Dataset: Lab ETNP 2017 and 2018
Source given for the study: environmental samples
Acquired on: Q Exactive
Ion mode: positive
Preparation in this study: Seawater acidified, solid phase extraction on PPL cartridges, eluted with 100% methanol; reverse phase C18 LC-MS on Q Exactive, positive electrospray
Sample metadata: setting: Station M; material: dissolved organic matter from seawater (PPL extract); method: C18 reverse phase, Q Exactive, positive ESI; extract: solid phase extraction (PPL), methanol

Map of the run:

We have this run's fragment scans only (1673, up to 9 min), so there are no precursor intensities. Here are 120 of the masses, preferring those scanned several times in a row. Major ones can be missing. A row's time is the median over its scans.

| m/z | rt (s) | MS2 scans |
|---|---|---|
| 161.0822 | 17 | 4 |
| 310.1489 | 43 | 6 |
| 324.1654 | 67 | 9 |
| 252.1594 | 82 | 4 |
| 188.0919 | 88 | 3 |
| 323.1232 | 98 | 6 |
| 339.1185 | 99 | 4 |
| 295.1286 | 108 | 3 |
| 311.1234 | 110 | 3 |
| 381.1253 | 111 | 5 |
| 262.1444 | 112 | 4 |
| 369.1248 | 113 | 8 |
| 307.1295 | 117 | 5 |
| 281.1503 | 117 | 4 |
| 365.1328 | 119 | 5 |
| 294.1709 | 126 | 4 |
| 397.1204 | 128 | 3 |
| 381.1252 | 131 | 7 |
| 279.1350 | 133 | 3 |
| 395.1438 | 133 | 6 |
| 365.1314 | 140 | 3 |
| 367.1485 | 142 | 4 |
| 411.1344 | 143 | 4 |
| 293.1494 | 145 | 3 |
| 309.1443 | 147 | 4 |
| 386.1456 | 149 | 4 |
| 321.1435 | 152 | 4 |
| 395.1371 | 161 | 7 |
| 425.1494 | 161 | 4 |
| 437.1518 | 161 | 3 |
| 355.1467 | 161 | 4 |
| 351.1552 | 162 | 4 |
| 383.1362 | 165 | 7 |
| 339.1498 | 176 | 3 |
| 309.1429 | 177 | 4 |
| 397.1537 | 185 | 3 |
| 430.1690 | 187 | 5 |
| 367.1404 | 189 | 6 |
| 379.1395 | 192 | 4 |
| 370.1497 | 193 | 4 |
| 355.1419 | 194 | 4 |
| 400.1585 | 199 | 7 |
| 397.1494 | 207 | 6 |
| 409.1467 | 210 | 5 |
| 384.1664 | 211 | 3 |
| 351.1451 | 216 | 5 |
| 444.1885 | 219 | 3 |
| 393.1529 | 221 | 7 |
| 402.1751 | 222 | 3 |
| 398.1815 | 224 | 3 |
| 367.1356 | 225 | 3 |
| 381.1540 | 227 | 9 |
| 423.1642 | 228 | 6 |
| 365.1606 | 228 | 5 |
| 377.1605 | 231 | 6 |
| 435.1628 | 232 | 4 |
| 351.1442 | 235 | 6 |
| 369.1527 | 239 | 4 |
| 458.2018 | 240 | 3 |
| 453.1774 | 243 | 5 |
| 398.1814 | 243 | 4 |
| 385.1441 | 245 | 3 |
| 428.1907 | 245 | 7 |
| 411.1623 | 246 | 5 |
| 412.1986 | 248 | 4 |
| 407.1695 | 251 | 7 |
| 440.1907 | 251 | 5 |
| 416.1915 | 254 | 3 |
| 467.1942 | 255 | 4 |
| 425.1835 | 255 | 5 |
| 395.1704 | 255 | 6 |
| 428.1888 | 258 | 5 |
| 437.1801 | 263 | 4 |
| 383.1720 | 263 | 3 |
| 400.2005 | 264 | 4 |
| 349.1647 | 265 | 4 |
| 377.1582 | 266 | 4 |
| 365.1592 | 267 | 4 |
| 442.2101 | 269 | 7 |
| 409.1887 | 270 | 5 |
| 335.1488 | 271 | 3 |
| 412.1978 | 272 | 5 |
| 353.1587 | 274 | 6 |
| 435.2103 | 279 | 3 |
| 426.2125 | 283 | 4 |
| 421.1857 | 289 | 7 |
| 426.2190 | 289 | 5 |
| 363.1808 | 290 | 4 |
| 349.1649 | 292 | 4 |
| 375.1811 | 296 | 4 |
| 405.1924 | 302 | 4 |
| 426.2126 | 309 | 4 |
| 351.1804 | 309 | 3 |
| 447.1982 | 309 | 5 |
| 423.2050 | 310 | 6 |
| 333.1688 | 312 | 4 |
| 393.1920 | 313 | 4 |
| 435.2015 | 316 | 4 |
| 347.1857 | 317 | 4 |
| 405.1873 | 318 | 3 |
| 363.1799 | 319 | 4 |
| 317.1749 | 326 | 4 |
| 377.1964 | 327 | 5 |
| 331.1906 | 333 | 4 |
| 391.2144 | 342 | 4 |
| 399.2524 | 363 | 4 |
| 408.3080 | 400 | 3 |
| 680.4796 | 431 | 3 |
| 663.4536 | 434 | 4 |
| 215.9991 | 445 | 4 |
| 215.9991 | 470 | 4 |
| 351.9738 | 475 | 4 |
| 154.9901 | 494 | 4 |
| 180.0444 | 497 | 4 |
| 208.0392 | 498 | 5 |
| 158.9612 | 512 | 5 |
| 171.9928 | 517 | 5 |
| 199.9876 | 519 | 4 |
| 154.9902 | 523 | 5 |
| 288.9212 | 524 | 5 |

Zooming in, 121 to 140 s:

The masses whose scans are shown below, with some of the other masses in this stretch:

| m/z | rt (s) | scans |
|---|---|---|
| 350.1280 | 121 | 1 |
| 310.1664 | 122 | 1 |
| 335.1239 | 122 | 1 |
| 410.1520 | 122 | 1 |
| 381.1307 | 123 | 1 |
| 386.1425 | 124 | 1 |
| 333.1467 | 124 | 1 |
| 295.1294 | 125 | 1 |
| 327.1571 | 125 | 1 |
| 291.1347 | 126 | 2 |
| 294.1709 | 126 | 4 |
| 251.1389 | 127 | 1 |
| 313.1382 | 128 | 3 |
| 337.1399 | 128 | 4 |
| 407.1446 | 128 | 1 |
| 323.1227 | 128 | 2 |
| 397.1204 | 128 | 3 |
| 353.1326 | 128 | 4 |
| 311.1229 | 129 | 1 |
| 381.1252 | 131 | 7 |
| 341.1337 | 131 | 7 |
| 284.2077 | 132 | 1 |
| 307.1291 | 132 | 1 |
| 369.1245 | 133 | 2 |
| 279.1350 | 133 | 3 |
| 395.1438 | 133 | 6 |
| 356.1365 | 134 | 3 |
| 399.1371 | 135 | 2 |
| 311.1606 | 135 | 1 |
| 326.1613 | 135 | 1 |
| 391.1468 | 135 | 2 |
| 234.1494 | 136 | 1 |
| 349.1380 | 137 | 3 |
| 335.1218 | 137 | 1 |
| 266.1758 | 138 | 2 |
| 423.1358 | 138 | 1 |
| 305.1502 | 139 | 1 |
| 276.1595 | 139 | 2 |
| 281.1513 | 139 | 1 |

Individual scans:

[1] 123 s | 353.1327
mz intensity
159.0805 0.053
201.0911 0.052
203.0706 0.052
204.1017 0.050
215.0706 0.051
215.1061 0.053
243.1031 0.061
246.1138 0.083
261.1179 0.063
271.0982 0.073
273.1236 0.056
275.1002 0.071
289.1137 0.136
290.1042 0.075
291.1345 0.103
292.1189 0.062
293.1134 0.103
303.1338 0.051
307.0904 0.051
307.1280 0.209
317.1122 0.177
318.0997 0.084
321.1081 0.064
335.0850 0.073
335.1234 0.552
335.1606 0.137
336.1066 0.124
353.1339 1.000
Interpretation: Likely calcium adduct ion: CaC11H27N3O5S+.

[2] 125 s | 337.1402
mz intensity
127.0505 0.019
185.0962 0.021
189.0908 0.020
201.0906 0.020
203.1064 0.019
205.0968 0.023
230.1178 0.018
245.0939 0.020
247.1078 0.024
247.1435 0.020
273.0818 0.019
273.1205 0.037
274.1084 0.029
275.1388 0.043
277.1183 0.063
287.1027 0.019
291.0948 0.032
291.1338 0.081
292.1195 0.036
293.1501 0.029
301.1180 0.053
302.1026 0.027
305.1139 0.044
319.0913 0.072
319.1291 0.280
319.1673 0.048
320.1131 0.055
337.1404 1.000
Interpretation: Tentative composition C16H21N2O6+.
Fragment ions: m/z 127.0505 C5H7N2O2+; m/z 185.0962 C13H13O+ (loss of C3H8N2O5); m/z 189.0908 C12H13O2+ (loss of C4H8N2O4); m/z 201.0906 C13H13O2+ (loss of C3H8N2O4); m/z 203.1064 C13H15O2+ (loss of C3H6N2O4); m/z 205.0968 C11H13N2O2+ (loss of C5H8O4); m/z 230.1178 C14H16NO2+ (loss of C2H5NO4); m/z 247.1078 C13H15N2O3+ (loss of C3H6O3); m/z 247.1435 C14H19N2O2+ (loss of C2H2O4); m/z 273.1205 C12H19NO6+•; m/z 274.1084 C15H16NO4+ (loss of CH5NO2); m/z 275.1388 C15H19N2O3+ (loss of CH2O3); m/z 277.1183 C14H17N2O4+ (loss of C2H4O2); m/z 287.1027 C15H15N2O4+; m/z 291.1338 C15H19N2O4+ (loss of CH2O2); m/z 293.1501 C15H21N2O4+ (loss of CO2); m/z 301.1180 C16H17N2O4+ (loss of 2 H2O); m/z 302.1026 C16H16NO5+ (loss of H2O + NH3); m/z 305.1139 C15H17N2O5+ (loss of CH4O); m/z 319.1291 C16H19N2O5+ (loss of H2O); m/z 320.1131 C16H18NO6+ (loss of NH3); m/z 337.1404 C16H21N2O6+ precursor

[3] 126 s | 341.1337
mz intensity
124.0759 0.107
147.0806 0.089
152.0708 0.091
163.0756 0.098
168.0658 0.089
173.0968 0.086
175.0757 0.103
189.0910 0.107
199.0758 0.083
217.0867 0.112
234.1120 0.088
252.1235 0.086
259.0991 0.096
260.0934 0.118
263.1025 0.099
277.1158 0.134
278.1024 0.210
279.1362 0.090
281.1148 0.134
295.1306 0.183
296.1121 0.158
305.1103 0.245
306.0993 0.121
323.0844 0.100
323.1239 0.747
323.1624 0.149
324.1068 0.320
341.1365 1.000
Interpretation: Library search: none. Formula: undetermined. Neutral losses: NH3 to 324.1068, H2O to 323.1239, CH3NO to 296.1121. By mass alone: 168.0658 C8H10NO3+, 152.0708 C8H10NO2+, 124.0759 C7H10NO+.

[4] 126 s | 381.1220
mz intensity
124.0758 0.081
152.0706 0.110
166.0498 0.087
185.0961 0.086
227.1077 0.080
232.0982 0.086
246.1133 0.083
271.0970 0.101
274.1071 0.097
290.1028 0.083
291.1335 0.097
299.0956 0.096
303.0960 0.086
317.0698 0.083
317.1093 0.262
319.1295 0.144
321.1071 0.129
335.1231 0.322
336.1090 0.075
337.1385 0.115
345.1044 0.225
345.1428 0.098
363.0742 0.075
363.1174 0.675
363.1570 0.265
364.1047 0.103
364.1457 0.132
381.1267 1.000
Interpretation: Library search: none. Formula: undetermined. By mass alone: 152.0706 C8H10NO2+, 124.0758 C7H10NO+.

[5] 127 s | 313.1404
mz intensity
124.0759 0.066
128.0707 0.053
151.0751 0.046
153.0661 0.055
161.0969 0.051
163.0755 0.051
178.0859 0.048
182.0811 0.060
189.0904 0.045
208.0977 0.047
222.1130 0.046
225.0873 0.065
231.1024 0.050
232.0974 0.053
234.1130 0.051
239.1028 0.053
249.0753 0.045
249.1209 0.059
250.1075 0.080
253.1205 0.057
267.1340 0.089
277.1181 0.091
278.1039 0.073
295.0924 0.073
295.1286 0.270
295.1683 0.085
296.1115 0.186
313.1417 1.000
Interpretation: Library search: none. Formula: undetermined. Neutral losses: H2O + NH3 to 278.1039, CH2O2 to 267.1340, C2H4O2 to 253.1205. By mass alone: 153.0661 C7H9N2O2+, 128.0707 C6H10NO2+, 124.0759 C7H10NO+.

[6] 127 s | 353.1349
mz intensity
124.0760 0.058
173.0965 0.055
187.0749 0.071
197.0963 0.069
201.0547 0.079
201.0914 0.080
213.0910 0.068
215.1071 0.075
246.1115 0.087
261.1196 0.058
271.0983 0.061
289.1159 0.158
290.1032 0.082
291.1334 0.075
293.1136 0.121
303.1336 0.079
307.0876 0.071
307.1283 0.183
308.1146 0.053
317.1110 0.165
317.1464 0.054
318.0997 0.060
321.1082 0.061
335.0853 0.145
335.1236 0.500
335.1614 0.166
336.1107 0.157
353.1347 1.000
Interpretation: Tentative composition C16H21N2O7+. This scan alone may not settle the call.
Fragment ions: m/z 124.0760 C7H10NO+; m/z 173.0965 C12H13O+ (loss of C4H8N2O6); m/z 187.0749 C12H11O2+ (loss of C4H10N2O5); m/z 197.0963 C14H13O+ (loss of C2H8N2O6); m/z 201.0547 C12H9O3+ (loss of C4H12N2O4); m/z 201.0914 C13H13O2+ (loss of C3H8N2O5); m/z 213.0910 C14H13O2+ (loss of C2H8N2O5); m/z 215.1071 C14H15O2+ (loss of C2H6N2O5); m/z 289.1159 C12H19NO7+•; m/z 290.1032 C15H16NO5+ (loss of CH5NO2); m/z 291.1334 C15H19N2O4+ (loss of CH2O3); m/z 293.1136 C14H17N2O5+ (loss of C2H4O2); m/z 307.1283 C15H19N2O5+ (loss of CH2O2); m/z 321.1082 C15H17N2O6+ (loss of CH4O); m/z 335.1236 C16H19N2O6+ (loss of H2O); m/z 353.1347 C16H21N2O7+ precursor

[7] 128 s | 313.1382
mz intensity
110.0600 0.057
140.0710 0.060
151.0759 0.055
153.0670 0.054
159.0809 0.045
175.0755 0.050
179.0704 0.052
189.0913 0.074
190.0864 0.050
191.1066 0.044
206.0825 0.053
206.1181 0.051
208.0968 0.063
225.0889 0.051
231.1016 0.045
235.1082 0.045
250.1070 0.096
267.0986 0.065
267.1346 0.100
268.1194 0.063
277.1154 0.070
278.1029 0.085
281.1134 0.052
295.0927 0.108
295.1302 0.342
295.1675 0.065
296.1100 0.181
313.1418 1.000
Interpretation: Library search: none. Formula: undetermined. Neutral losses: C8H13NO5 to 110.0600. By mass alone: 151.0759 C9H11O2+, 140.0710 C7H10NO2+, 110.0600 C6H8NO+.

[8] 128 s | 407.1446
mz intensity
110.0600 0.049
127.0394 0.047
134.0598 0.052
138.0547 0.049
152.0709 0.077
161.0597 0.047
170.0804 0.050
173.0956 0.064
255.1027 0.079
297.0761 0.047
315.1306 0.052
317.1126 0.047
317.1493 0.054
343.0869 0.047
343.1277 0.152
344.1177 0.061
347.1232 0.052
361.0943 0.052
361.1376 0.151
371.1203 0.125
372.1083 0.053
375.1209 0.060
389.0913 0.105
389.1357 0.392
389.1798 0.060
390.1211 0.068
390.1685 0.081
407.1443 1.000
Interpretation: Tentative composition C19H23N2O8+.
Fragment ions: m/z 110.0600 C6H8NO+; m/z 127.0394 C6H7O3+; m/z 134.0598 C8H8NO+; m/z 138.0547 C7H8NO2+; m/z 152.0709 C8H10NO2+; m/z 161.0597 C10H9O2+; m/z 170.0804 C8H12NO3+; m/z 173.0956 C12H13O+; m/z 297.0761 C17H13O5+; m/z 317.1126 C16H17N2O5+ (loss of C3H6O3); m/z 317.1493 C17H21N2O4+ (loss of C2H2O4); m/z 343.1277 C18H19N2O5+ (loss of CH2O2 + H2O); m/z 347.1232 C17H19N2O6+ (loss of C2H4O2); m/z 372.1083 C19H18NO7+ (loss of H2O + NH3); m/z 389.1357 C19H21N2O7+ (loss of H2O); m/z 407.1443 C19H23N2O8+ precursor

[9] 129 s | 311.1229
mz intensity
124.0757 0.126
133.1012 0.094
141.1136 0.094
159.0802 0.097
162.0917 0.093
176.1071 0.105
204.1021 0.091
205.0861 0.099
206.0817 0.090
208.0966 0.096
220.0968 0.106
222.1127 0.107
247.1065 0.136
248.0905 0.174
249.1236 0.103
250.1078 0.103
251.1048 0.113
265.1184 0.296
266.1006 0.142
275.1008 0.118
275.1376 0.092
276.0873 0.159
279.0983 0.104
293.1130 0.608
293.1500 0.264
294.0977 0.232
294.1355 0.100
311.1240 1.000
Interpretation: Ion C14H19N2O6+, likely [M+H]+ of C14H18N2O6; structure open.
Fragment ions: m/z 124.0757 C7H10NO+ (loss of C7H9NO5); m/z 133.1012 C10H13+ (loss of C4H6N2O6); m/z 159.0802 C11H11O+ (loss of C3H8N2O5); m/z 162.0917 C10H12NO+ (loss of C4H7NO5); m/z 176.1071 C11H14NO+ (loss of C3H5NO5); m/z 204.1021 C12H14NO2+ (loss of C2H5NO4); m/z 205.0861 C12H13O3+ (loss of C2H6N2O3); m/z 206.0817 C11H12NO3+ (loss of C3H7NO3); m/z 208.0966 C11H14NO3+ (loss of C3H5NO3); m/z 220.0968 C12H14NO3+ (loss of C2H5NO3); m/z 222.1127 C12H16NO3+ (loss of C2H3NO3); m/z 249.1236 C13H17N2O3+ (loss of CH2O3); m/z 250.1078 C13H16NO4+ (loss of CH3NO2); m/z 265.1184 C13H17N2O4+ (loss of CH2O2); m/z 276.0873 C14H14NO5+ (loss of H2O + NH3); m/z 279.0983 C13H15N2O5+ (loss of CH4O); m/z 293.1130 C14H17N2O5+ (loss of H2O); m/z 294.0977 C14H16NO6+ (loss of NH3); m/z 311.1240 C14H19N2O6+ precursor

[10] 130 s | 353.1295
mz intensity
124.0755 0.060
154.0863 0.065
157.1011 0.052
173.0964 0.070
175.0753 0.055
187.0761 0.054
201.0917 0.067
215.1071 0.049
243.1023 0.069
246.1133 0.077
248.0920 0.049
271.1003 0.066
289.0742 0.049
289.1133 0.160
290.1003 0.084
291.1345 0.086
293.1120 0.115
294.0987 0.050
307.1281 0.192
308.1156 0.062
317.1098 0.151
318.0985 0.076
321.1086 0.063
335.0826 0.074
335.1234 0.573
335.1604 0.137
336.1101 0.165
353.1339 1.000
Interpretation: Reads as metal adduct ion.

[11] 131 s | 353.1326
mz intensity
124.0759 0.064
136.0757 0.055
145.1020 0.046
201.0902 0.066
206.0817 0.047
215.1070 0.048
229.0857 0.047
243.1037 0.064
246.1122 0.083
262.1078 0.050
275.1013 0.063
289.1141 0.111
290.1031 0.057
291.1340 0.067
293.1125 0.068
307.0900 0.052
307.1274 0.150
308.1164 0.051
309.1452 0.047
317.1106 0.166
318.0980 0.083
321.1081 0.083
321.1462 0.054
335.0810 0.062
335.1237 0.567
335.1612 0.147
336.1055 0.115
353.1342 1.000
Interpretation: Reads as metal adduct ion.

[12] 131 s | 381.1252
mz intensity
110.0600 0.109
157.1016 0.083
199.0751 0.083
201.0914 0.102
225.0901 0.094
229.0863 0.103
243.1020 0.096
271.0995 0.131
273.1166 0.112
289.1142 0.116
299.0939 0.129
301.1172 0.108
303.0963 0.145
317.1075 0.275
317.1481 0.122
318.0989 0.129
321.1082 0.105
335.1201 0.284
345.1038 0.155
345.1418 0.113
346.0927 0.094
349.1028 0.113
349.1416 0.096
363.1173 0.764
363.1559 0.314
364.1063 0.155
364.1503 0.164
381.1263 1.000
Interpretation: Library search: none. Formula: undetermined. Neutral losses: 2 H2O to 345.1038, CH2O2 to 335.1201. By mass alone: 157.1016 C12H13+, 110.0600 C6H8NO+.

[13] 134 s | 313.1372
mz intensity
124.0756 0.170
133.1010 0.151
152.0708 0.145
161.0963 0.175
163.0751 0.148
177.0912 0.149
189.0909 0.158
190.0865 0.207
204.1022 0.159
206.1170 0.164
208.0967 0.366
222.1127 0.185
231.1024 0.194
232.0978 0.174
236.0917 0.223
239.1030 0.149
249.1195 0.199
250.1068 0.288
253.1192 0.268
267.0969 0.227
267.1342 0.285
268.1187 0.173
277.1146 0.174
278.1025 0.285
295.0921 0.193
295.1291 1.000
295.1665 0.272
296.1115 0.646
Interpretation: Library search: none. Formula: undetermined. Neutral losses: NH3 to 296.1115. By mass alone: 133.1010 C10H13+, 124.0756 C7H10NO+.

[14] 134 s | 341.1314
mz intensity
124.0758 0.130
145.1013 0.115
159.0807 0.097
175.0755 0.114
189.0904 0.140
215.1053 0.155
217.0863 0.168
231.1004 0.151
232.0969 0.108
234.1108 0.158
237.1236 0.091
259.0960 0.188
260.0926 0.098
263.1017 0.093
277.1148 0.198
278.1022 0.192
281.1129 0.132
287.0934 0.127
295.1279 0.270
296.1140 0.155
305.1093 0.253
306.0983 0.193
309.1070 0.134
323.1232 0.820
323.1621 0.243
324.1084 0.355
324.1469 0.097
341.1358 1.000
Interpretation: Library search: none. Formula: undetermined. Neutral losses: CH2O2 + H2O to 277.1148. By mass alone: 145.1013 C11H13+, 124.0758 C7H10NO+.

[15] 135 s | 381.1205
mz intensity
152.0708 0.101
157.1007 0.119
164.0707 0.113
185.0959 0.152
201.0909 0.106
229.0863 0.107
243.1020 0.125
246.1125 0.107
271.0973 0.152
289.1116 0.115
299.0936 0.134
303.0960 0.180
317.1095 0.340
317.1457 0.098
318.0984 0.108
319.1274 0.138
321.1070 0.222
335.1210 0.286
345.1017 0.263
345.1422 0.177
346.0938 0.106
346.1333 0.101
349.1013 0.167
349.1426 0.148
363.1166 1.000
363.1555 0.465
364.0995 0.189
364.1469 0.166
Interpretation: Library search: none. Formula: undetermined. By mass alone: 157.1007 C12H13+, 152.0708 C8H10NO2+.

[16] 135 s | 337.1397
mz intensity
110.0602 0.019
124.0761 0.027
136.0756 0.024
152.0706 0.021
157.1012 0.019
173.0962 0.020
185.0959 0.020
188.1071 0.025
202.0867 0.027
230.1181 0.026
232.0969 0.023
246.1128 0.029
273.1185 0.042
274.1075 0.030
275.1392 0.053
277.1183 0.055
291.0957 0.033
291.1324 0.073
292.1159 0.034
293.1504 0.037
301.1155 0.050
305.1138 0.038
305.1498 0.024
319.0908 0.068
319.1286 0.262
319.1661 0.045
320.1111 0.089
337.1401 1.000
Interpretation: Tentative composition C16H21N2O6+.
Fragment ions: m/z 110.0602 C6H8NO+; m/z 124.0761 C7H10NO+; m/z 136.0756 C8H10NO+; m/z 152.0706 C8H10NO2+ (loss of C8H11NO4); m/z 157.1012 C12H13+ (loss of C4H8N2O6); m/z 173.0962 C12H13O+ (loss of C4H8N2O5); m/z 185.0959 C13H13O+ (loss of C3H8N2O5); m/z 188.1071 C12H14NO+ (loss of C4H7NO5); m/z 202.0867 C12H12NO2+ (loss of C4H9NO4); m/z 230.1181 C14H16NO2+ (loss of C2H5NO4); m/z 232.0969 C13H14NO3+ (loss of C3H7NO3); m/z 246.1128 C14H16NO3+ (loss of C2H5NO3); m/z 274.1075 C15H16NO4+ (loss of CH5NO2); m/z 275.1392 C15H19N2O3+ (loss of CH2O3); m/z 277.1183 C14H17N2O4+ (loss of C2H4O2); m/z 293.1504 C15H21N2O4+ (loss of CO2); m/z 305.1138 C15H17N2O5+ (loss of CH4O); m/z 319.1286 C16H19N2O5+ (loss of H2O); m/z 337.1401 C16H21N2O6+ precursor

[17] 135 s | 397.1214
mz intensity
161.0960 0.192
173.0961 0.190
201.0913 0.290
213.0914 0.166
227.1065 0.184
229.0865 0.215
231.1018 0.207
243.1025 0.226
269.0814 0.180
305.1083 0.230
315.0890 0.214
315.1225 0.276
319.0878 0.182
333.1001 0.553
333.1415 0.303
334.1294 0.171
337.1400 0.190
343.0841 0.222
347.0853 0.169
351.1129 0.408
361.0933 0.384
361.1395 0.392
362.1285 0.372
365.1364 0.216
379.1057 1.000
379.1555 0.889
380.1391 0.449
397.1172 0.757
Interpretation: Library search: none. Formula: undetermined.

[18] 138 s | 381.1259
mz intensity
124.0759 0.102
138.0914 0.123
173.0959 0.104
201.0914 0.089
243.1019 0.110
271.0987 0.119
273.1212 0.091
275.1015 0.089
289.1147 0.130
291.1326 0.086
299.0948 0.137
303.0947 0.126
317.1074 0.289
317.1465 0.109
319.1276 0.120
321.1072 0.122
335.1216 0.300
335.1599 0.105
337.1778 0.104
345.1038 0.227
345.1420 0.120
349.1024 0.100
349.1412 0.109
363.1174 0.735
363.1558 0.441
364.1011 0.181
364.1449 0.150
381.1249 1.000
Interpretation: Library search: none. Formula: undetermined. Neutral losses: CH2O2 to 335.1216. By mass alone: 138.0914 C8H12NO+, 124.0759 C7H10NO+.

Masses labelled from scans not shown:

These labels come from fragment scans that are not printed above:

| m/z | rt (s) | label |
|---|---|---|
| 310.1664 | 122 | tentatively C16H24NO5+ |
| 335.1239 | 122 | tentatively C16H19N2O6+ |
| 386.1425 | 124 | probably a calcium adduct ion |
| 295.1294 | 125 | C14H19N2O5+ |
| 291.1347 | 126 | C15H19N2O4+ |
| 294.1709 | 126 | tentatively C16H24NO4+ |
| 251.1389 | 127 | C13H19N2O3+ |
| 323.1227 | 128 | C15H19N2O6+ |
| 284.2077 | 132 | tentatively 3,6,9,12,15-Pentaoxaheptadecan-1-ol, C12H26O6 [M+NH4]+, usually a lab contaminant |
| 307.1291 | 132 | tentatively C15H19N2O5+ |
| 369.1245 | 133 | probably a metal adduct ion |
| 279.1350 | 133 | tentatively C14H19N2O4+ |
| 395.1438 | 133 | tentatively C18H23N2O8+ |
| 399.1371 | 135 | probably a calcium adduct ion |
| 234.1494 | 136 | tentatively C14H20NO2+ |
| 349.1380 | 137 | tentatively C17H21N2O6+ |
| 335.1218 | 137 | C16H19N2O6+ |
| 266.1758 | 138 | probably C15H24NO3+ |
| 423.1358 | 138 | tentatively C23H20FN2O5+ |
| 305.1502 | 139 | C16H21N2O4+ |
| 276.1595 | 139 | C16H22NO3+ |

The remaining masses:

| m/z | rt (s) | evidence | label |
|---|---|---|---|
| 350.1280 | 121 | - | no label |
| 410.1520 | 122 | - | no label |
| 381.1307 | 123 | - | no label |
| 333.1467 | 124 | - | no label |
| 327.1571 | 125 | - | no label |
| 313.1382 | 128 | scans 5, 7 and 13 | no label |
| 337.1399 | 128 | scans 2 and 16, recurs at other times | tentatively C16H21N2O6+ (perhaps background, or a peak's tail) |
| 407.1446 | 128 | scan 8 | tentatively C19H23N2O8+ |
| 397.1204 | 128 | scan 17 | no label |
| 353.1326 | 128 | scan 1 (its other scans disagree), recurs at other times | probably a calcium adduct ion (perhaps background, or a peak's tail) |
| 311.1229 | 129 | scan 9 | probably C14H18N2O6 [M+H]+ |
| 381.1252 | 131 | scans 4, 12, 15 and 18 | no label |
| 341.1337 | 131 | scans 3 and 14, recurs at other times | no label (perhaps background, or a peak's tail) |
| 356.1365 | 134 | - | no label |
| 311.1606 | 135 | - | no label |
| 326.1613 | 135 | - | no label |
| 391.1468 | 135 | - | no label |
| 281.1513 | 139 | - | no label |